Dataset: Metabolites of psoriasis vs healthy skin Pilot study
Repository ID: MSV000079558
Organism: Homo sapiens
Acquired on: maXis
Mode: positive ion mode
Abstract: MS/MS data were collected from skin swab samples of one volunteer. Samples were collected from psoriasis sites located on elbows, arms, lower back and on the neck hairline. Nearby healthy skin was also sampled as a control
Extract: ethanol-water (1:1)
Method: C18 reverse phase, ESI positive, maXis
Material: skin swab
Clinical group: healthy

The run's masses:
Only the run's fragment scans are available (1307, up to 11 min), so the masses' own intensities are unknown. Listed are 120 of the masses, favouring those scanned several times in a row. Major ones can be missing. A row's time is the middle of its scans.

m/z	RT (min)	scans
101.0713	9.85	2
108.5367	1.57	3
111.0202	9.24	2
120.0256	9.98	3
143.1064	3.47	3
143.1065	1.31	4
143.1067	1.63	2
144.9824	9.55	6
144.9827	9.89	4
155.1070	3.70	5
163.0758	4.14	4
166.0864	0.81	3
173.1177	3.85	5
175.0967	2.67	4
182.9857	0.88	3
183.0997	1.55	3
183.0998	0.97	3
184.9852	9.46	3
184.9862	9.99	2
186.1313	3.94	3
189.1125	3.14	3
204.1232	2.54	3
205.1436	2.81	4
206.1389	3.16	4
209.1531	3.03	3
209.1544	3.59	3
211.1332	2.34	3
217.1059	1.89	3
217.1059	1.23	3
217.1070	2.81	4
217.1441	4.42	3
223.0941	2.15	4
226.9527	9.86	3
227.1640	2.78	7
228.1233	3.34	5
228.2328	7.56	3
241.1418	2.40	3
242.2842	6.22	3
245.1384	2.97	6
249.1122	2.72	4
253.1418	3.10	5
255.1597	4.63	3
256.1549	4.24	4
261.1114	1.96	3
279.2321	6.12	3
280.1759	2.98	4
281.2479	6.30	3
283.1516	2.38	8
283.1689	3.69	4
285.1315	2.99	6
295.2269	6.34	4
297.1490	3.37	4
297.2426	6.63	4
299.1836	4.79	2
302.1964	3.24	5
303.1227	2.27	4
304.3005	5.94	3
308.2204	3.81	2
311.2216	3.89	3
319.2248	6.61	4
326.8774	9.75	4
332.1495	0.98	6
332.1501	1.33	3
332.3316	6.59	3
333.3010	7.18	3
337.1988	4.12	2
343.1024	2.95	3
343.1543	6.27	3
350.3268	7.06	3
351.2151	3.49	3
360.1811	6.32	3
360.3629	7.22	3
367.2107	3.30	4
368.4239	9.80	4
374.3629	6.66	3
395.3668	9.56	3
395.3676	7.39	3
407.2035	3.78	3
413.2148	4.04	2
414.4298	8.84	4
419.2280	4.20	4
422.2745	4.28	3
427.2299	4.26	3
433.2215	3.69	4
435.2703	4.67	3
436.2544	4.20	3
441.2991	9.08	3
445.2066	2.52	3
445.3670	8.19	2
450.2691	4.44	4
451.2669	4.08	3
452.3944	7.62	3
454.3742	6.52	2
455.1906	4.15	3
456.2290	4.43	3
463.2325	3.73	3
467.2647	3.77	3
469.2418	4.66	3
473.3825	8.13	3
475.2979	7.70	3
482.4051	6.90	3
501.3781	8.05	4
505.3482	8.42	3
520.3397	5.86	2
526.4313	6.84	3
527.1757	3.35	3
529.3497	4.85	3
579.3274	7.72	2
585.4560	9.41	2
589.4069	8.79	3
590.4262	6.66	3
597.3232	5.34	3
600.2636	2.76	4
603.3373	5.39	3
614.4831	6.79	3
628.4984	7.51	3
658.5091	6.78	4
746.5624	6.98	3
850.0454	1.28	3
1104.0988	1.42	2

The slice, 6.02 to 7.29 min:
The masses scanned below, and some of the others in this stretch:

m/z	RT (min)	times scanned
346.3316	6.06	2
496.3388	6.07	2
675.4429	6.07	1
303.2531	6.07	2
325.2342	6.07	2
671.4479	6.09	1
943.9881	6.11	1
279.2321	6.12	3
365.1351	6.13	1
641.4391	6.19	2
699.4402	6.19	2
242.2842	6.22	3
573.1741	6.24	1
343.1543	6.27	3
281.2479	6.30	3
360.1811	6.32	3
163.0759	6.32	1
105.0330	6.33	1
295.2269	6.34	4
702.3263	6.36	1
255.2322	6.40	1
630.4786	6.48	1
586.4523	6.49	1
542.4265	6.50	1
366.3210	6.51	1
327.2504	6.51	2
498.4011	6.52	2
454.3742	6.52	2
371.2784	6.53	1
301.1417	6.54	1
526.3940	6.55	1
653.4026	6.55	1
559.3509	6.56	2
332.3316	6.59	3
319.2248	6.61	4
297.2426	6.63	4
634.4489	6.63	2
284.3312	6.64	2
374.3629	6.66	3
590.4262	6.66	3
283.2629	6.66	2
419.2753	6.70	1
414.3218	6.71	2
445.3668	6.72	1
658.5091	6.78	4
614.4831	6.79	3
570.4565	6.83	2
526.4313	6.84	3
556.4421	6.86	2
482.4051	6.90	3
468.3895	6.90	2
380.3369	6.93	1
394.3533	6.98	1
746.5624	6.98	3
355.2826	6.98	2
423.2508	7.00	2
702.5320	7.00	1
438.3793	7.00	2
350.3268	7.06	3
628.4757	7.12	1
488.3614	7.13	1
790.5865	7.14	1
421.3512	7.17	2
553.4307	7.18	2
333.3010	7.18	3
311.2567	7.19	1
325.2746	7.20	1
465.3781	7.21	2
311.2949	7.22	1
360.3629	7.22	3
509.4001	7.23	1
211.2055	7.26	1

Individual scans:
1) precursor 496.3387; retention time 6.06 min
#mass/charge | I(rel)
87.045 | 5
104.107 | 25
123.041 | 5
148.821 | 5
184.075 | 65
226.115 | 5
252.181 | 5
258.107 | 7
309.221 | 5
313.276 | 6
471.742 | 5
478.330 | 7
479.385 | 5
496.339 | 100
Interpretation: Best ion formula, uncertain: C24H51NO7P+. (p = 0.84). Class: Glycerophospholipids.
Annotated peaks:
  87.045 = C4H7O2+
  104.107 = C5H14NO+
  184.075 = C12H10NO+
  478.330 = C24H49NO6P+
  496.339 = precursor

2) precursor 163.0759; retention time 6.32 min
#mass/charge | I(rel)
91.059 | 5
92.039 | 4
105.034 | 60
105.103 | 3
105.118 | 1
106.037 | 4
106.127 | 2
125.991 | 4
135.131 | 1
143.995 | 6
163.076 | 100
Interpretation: Ion C10H11O2+, likely [M+H]+ of C10H10O2; structure open. (p = 0.95).
Candidates for C10H10O2 [M+H]+, with the chance of each:
  Allyl benzoate, C=CCOC(=O)c1ccccc1 39%
  Benzoylacetone, CC(=O)CC(=O)c1ccccc1 16%
  6-(furan-2-yl)hex-5-yn-2-one, CC(=O)CCC#Cc1ccco1 10%
  none of these 35%
Annotated peaks:
  105.034 = C7H5O+
  163.076 = precursor

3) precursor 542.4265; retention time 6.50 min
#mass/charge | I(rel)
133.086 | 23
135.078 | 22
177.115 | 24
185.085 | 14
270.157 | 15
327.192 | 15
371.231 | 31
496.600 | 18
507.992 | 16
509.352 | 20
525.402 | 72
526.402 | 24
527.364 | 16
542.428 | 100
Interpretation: Best ion formula, uncertain: C27H60NO9+.

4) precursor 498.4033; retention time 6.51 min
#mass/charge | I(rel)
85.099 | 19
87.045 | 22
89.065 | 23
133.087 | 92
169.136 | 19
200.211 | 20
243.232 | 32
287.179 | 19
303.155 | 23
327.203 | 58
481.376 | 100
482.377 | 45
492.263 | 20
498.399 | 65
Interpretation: Mass differences fit NH3 to 481.376. Small ions: 87.045 C4H7O2+.

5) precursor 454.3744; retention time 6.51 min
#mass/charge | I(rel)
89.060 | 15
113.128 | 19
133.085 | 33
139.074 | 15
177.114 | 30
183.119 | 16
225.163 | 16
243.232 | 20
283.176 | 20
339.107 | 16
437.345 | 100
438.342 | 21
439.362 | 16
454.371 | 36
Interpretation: Composition C23H52NO7+; not identified further. A better scan would help confirm this.

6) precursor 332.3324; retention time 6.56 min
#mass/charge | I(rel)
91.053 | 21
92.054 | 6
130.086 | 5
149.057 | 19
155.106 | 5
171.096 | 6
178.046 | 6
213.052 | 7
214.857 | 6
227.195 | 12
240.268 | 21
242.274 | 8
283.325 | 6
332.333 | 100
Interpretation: Tentatively Benzyl-dimethyl-tetradecylammonium, CCCCCCCCCCCCCC[N+](C)(C)Cc1ccccc1 or a related isomer (C23H42N, [M]+).

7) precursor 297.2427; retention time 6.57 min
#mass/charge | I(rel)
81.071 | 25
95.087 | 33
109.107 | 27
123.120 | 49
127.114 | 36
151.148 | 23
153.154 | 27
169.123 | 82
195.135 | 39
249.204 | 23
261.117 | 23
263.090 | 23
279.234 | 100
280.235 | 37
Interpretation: Composition C18H33O3+; not identified further. Much of the strong signal is not assigned to this ion.

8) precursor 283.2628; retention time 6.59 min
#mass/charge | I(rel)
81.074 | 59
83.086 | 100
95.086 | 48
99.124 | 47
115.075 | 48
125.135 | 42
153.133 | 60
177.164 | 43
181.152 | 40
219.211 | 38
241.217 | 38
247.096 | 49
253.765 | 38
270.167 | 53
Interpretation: Best ion formula, uncertain: C18H35O2+. Much of the strong signal is not assigned to this ion.

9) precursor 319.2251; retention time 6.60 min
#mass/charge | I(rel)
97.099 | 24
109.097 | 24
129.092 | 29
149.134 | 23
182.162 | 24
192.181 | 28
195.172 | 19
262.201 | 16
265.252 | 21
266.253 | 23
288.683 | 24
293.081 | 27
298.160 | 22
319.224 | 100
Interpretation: Composition C18H32NaO3+; not identified further. This ion alone may not settle the call.

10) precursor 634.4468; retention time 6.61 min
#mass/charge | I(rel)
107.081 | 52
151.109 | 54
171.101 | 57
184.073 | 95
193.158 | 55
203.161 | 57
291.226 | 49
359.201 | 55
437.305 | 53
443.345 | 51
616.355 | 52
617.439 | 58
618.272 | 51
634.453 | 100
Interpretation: Fragments are those of a phosphatidylcholine. Mass fits PC 25:1, C33H64NO8P, as [M+H]+. Sum composition; the individual chains are not resolved.
Annotated peaks:
  171.101 = C9H15O3+
  184.073 = C5H15NO4P+
  193.158 = C13H21O+

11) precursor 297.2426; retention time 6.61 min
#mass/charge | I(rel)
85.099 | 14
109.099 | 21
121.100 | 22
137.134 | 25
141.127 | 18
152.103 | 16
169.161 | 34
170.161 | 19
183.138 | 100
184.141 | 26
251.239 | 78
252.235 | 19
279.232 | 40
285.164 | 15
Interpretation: Composition C18H33O3+; not identified further. Much of the strong signal is not assigned to this ion.

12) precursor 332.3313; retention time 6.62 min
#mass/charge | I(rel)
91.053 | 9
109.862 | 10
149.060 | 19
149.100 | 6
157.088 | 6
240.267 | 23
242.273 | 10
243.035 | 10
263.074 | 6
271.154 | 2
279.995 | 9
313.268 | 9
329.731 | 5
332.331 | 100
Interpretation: Composition C23H42N+; not identified further.

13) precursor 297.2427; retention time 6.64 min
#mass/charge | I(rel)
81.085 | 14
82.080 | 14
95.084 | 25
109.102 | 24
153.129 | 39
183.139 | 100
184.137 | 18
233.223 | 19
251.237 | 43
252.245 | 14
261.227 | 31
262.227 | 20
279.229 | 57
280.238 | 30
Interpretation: Best ion formula, uncertain: C18H33O3+. A better scan would help confirm this.

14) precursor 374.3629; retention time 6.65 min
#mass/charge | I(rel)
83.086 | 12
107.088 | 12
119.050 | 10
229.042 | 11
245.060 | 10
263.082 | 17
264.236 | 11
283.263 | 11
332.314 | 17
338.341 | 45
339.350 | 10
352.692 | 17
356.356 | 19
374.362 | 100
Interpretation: Best ion formula, uncertain: C22H48NO3+.

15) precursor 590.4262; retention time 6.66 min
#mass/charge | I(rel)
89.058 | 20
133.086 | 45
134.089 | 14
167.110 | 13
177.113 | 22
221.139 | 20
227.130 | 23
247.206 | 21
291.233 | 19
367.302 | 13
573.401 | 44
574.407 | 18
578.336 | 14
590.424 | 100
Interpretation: Best ion formula, uncertain: C31H60NO9+. (p = 0.74).
Annotated peaks:
  227.130 = C15H17NO+•
  247.206 = C17H27O+
  291.233 = C19H31O2+
  573.401 = C31H57O9+
  590.424 = precursor

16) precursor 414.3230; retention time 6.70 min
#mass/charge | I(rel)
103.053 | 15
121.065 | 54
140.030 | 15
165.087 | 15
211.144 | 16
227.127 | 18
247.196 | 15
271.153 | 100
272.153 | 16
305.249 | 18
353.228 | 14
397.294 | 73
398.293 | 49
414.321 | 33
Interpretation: Small ions: 121.065 C8H9O+. Tentative formulas, best first: C23H44NO5+, score 0.35.

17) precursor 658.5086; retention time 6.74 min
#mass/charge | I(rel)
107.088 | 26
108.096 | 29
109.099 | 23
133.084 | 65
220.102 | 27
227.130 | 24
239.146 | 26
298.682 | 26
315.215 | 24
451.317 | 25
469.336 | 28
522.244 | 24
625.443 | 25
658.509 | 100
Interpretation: Best ion formula, uncertain: C33H72NO11+. A better scan would help confirm this.

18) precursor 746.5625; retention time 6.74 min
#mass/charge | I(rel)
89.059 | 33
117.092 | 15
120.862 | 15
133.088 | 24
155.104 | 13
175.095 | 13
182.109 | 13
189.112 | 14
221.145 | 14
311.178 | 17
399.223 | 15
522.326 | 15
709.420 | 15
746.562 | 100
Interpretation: Best ion formula, uncertain: C37H80NO13+.

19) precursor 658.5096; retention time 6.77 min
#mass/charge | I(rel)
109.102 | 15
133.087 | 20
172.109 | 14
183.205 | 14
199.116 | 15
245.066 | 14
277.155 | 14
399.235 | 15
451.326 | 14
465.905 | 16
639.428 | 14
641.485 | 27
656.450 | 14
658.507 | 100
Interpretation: Best ion formula, uncertain: C33H72NO11+. A better scan would help confirm this.

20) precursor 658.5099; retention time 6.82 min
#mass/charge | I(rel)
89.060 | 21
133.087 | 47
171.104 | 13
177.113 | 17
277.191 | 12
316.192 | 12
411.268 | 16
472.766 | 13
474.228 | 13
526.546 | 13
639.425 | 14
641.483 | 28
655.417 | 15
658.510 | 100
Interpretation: Best ion formula, uncertain: C33H72NO11+.

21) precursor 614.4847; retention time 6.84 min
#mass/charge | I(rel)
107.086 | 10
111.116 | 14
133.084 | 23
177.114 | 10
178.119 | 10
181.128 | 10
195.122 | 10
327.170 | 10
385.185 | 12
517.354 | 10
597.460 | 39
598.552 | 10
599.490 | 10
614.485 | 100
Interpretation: Best ion formula, uncertain: C31H68NO10+.

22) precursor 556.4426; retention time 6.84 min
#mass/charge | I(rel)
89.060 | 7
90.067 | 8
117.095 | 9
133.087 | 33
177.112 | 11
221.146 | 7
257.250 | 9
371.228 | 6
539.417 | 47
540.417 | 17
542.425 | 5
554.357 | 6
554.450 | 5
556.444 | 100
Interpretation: Ion C28H62NO9+, likely [M+NH4]+ of C28H58O9; structure open. (p = 0.90). Class: Organooxygen compounds.
Candidates for C28H58O9 [M+NH4]+, with the chance of each:
  Octaethylene glycol monododecyl ether, CCCCCCCCCCCCOCCOCCOCCOCCOCCOCCOCCOCCO 50%
  none of these 50%
Annotated peaks:
  89.060 = C4H9O2+
  133.087 = C6H13O3+
  177.112 = C8H17O4+
  371.228 = C16H35O9+
  539.417 = C28H59O9+
  556.444 = precursor

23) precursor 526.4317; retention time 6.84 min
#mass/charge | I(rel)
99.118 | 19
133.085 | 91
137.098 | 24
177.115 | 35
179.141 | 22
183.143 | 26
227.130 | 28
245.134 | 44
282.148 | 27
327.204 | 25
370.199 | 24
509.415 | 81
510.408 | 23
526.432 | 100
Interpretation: Best ion formula, uncertain: C27H60NO8+. The call may need more than this one scan.

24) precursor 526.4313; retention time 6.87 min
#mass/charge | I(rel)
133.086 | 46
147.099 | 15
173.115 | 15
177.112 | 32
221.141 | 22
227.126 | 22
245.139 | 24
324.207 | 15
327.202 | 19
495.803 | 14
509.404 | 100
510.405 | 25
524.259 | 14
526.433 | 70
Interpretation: Best ion formula, uncertain: C27H60NO8+. The call may need more than this one scan.

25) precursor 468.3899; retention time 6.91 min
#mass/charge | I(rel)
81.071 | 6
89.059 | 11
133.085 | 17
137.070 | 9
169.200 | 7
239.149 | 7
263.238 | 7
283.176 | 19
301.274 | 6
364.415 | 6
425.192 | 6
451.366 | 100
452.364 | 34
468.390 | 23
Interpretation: Best ion formula, uncertain: C24H54NO7+. A better scan would help confirm this.

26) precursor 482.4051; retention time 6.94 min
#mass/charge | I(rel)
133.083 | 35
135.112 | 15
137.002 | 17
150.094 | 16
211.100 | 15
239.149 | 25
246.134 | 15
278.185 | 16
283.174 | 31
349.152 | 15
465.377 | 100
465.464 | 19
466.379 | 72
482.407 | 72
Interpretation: Composition C25H56NO7+; not identified further. A better scan would help confirm this.

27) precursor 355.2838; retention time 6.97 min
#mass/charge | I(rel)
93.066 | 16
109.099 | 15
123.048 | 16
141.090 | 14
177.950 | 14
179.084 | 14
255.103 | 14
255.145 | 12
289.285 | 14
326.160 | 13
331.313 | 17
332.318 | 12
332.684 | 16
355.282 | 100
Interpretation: Best ion formula, uncertain: C19H40NaO4+. This ion alone may not settle the call.

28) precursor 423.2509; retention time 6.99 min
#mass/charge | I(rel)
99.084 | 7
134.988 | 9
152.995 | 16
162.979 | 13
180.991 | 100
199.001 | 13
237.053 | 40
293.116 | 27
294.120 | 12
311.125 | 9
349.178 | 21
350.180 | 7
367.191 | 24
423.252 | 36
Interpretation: Best ion formula, uncertain: C20H40O7P+. This ion alone may not settle the call.

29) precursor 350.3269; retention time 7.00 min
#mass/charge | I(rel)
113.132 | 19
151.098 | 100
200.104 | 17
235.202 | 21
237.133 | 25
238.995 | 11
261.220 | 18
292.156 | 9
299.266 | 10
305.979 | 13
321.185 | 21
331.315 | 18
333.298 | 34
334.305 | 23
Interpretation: Best ion formula, uncertain: C19H44NO4+.

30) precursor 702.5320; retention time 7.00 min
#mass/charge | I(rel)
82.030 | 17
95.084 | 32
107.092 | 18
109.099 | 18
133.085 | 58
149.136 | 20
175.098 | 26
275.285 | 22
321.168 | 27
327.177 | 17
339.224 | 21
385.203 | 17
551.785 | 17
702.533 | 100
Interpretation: No annotation.

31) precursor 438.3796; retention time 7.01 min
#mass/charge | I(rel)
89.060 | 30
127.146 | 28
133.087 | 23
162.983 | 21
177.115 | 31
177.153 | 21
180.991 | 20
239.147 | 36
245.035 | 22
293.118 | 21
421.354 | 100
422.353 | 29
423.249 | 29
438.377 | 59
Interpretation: Composition C23H52NO6+; not identified further. A better scan would help confirm this. Much of the strong signal is not assigned to this ion.

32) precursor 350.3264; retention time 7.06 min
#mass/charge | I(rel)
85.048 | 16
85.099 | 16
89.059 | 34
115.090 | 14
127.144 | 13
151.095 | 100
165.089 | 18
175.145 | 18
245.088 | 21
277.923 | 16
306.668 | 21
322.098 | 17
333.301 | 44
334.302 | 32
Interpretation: Best ion formula, uncertain: C19H44NO4+. Much of the strong signal is not assigned to this ion.

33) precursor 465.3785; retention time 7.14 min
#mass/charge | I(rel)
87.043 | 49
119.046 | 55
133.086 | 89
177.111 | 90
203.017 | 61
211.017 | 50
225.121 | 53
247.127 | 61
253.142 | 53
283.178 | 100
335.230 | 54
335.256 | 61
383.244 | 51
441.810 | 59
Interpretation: Best ion formula, uncertain: C25H53O7+. The call may need more than this one scan. Much of the strong signal is not assigned to this ion.

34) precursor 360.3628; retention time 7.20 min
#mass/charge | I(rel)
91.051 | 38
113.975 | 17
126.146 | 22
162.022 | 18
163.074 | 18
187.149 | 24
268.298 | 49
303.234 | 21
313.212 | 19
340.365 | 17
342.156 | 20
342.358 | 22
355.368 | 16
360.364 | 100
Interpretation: Composition C25H46N+; not identified further. Much of the strong signal is not assigned to this ion.

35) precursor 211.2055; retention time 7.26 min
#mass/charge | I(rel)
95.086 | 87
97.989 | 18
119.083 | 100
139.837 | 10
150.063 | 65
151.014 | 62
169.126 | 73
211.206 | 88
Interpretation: Best ion formula, uncertain: C14H27O+. A better scan would help confirm this. Much of the strong signal is not assigned to this ion.

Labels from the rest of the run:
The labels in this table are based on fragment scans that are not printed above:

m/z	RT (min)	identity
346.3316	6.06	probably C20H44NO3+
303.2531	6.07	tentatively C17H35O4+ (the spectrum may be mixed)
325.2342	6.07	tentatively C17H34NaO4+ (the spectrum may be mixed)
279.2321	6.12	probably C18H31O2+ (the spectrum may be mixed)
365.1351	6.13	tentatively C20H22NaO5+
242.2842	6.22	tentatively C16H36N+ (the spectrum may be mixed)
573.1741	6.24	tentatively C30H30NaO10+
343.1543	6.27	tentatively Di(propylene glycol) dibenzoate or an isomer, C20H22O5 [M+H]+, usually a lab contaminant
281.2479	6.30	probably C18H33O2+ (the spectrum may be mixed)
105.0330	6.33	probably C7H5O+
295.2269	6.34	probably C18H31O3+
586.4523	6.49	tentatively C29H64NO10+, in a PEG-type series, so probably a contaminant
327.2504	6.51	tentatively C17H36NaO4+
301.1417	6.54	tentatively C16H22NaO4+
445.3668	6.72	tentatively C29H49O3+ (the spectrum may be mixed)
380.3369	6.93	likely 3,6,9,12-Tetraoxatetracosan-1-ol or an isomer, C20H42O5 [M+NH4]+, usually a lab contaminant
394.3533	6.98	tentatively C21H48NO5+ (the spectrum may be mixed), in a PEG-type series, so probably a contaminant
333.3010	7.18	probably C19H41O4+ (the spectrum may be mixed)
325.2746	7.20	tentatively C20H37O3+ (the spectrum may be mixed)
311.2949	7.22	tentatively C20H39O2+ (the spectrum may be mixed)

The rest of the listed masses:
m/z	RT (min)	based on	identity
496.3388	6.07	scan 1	tentatively C24H51NO7P+
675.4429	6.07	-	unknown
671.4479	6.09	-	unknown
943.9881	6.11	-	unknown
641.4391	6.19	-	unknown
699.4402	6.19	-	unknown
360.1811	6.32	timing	probably [M+NH4]+ of the molecule that gives 343.1543 (tentatively Di(propylene glycol) dibenzoate or an isomer), usually a lab contaminant
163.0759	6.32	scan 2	probably C10H10O2 [M+H]+
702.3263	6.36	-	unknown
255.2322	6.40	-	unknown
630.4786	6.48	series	probably an ethoxylated polymer, one of a series with steps of C2H4O
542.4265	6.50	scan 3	tentatively C27H60NO9+, in a PEG-type series, so probably a contaminant
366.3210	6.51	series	probably an ethoxylated polymer, one of a series with steps of C2H4O
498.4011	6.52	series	probably an ethoxylated polymer, one of a series with steps of C2H4O
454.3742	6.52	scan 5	probably C23H52NO7+, in a PEG-type series, so probably a contaminant
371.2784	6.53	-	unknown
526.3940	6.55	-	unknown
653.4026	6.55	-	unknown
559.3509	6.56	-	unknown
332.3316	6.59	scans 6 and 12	tentatively Benzyl-dimethyl-tetradecylammonium or an isomer, C23H42N [M]+, usually a lab contaminant
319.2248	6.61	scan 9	probably C18H32NaO3+
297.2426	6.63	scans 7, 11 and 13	probably C18H33O3+ (the spectrum may be mixed)
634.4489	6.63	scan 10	PC 25:1, C33H64NO8P [M+H]+
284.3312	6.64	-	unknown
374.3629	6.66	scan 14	tentatively C22H48NO3+
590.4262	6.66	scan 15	tentatively C31H60NO9+, in a PEG-type series, so probably a contaminant
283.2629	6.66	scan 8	tentatively C18H35O2+ (the spectrum may be mixed)
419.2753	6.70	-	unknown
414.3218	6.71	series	probably an ethoxylated polymer, one of a series with steps of C2H4O
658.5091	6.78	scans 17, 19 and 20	tentatively C33H72NO11+, in a PEG-type series, so probably a contaminant
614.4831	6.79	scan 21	tentatively C31H68NO10+, in a PEG-type series, so probably a contaminant
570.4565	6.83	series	probably an ethoxylated polymer, one of a series with steps of C2H4O
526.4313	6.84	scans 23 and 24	tentatively C27H60NO8+, in a PEG-type series, so probably a contaminant
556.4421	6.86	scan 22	probably C28H58O9 [M+NH4]+
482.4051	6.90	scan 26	probably C25H56NO7+, in a PEG-type series, so probably a contaminant
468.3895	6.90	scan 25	tentatively C24H54NO7+
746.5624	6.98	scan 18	tentatively C37H80NO13+
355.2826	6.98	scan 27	tentatively C19H40NaO4+
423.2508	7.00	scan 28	tentatively C20H40O7P+
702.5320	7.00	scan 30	unknown
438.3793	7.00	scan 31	probably C23H52NO6+ (the spectrum may be mixed), in a PEG-type series, so probably a contaminant
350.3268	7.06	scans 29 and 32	tentatively C19H44NO4+, in a PEG-type series, so probably a contaminant
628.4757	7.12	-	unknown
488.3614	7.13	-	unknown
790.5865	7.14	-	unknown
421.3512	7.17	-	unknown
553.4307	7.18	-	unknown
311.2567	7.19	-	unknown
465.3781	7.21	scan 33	tentatively C25H53O7+ (the spectrum may be mixed)
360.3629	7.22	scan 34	probably C25H46N+ (the spectrum may be mixed)
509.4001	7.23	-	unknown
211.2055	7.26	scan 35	tentatively C14H27O+ (the spectrum may be mixed)

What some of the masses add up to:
- At 6.27 min, 2 masses probably come from one molecule, tentatively Di(propylene glycol) dibenzoate or an isomer (C20H22O5), usually a lab contaminant: 343.1543 [M+H]+ and 360.1811 [M+NH4]+.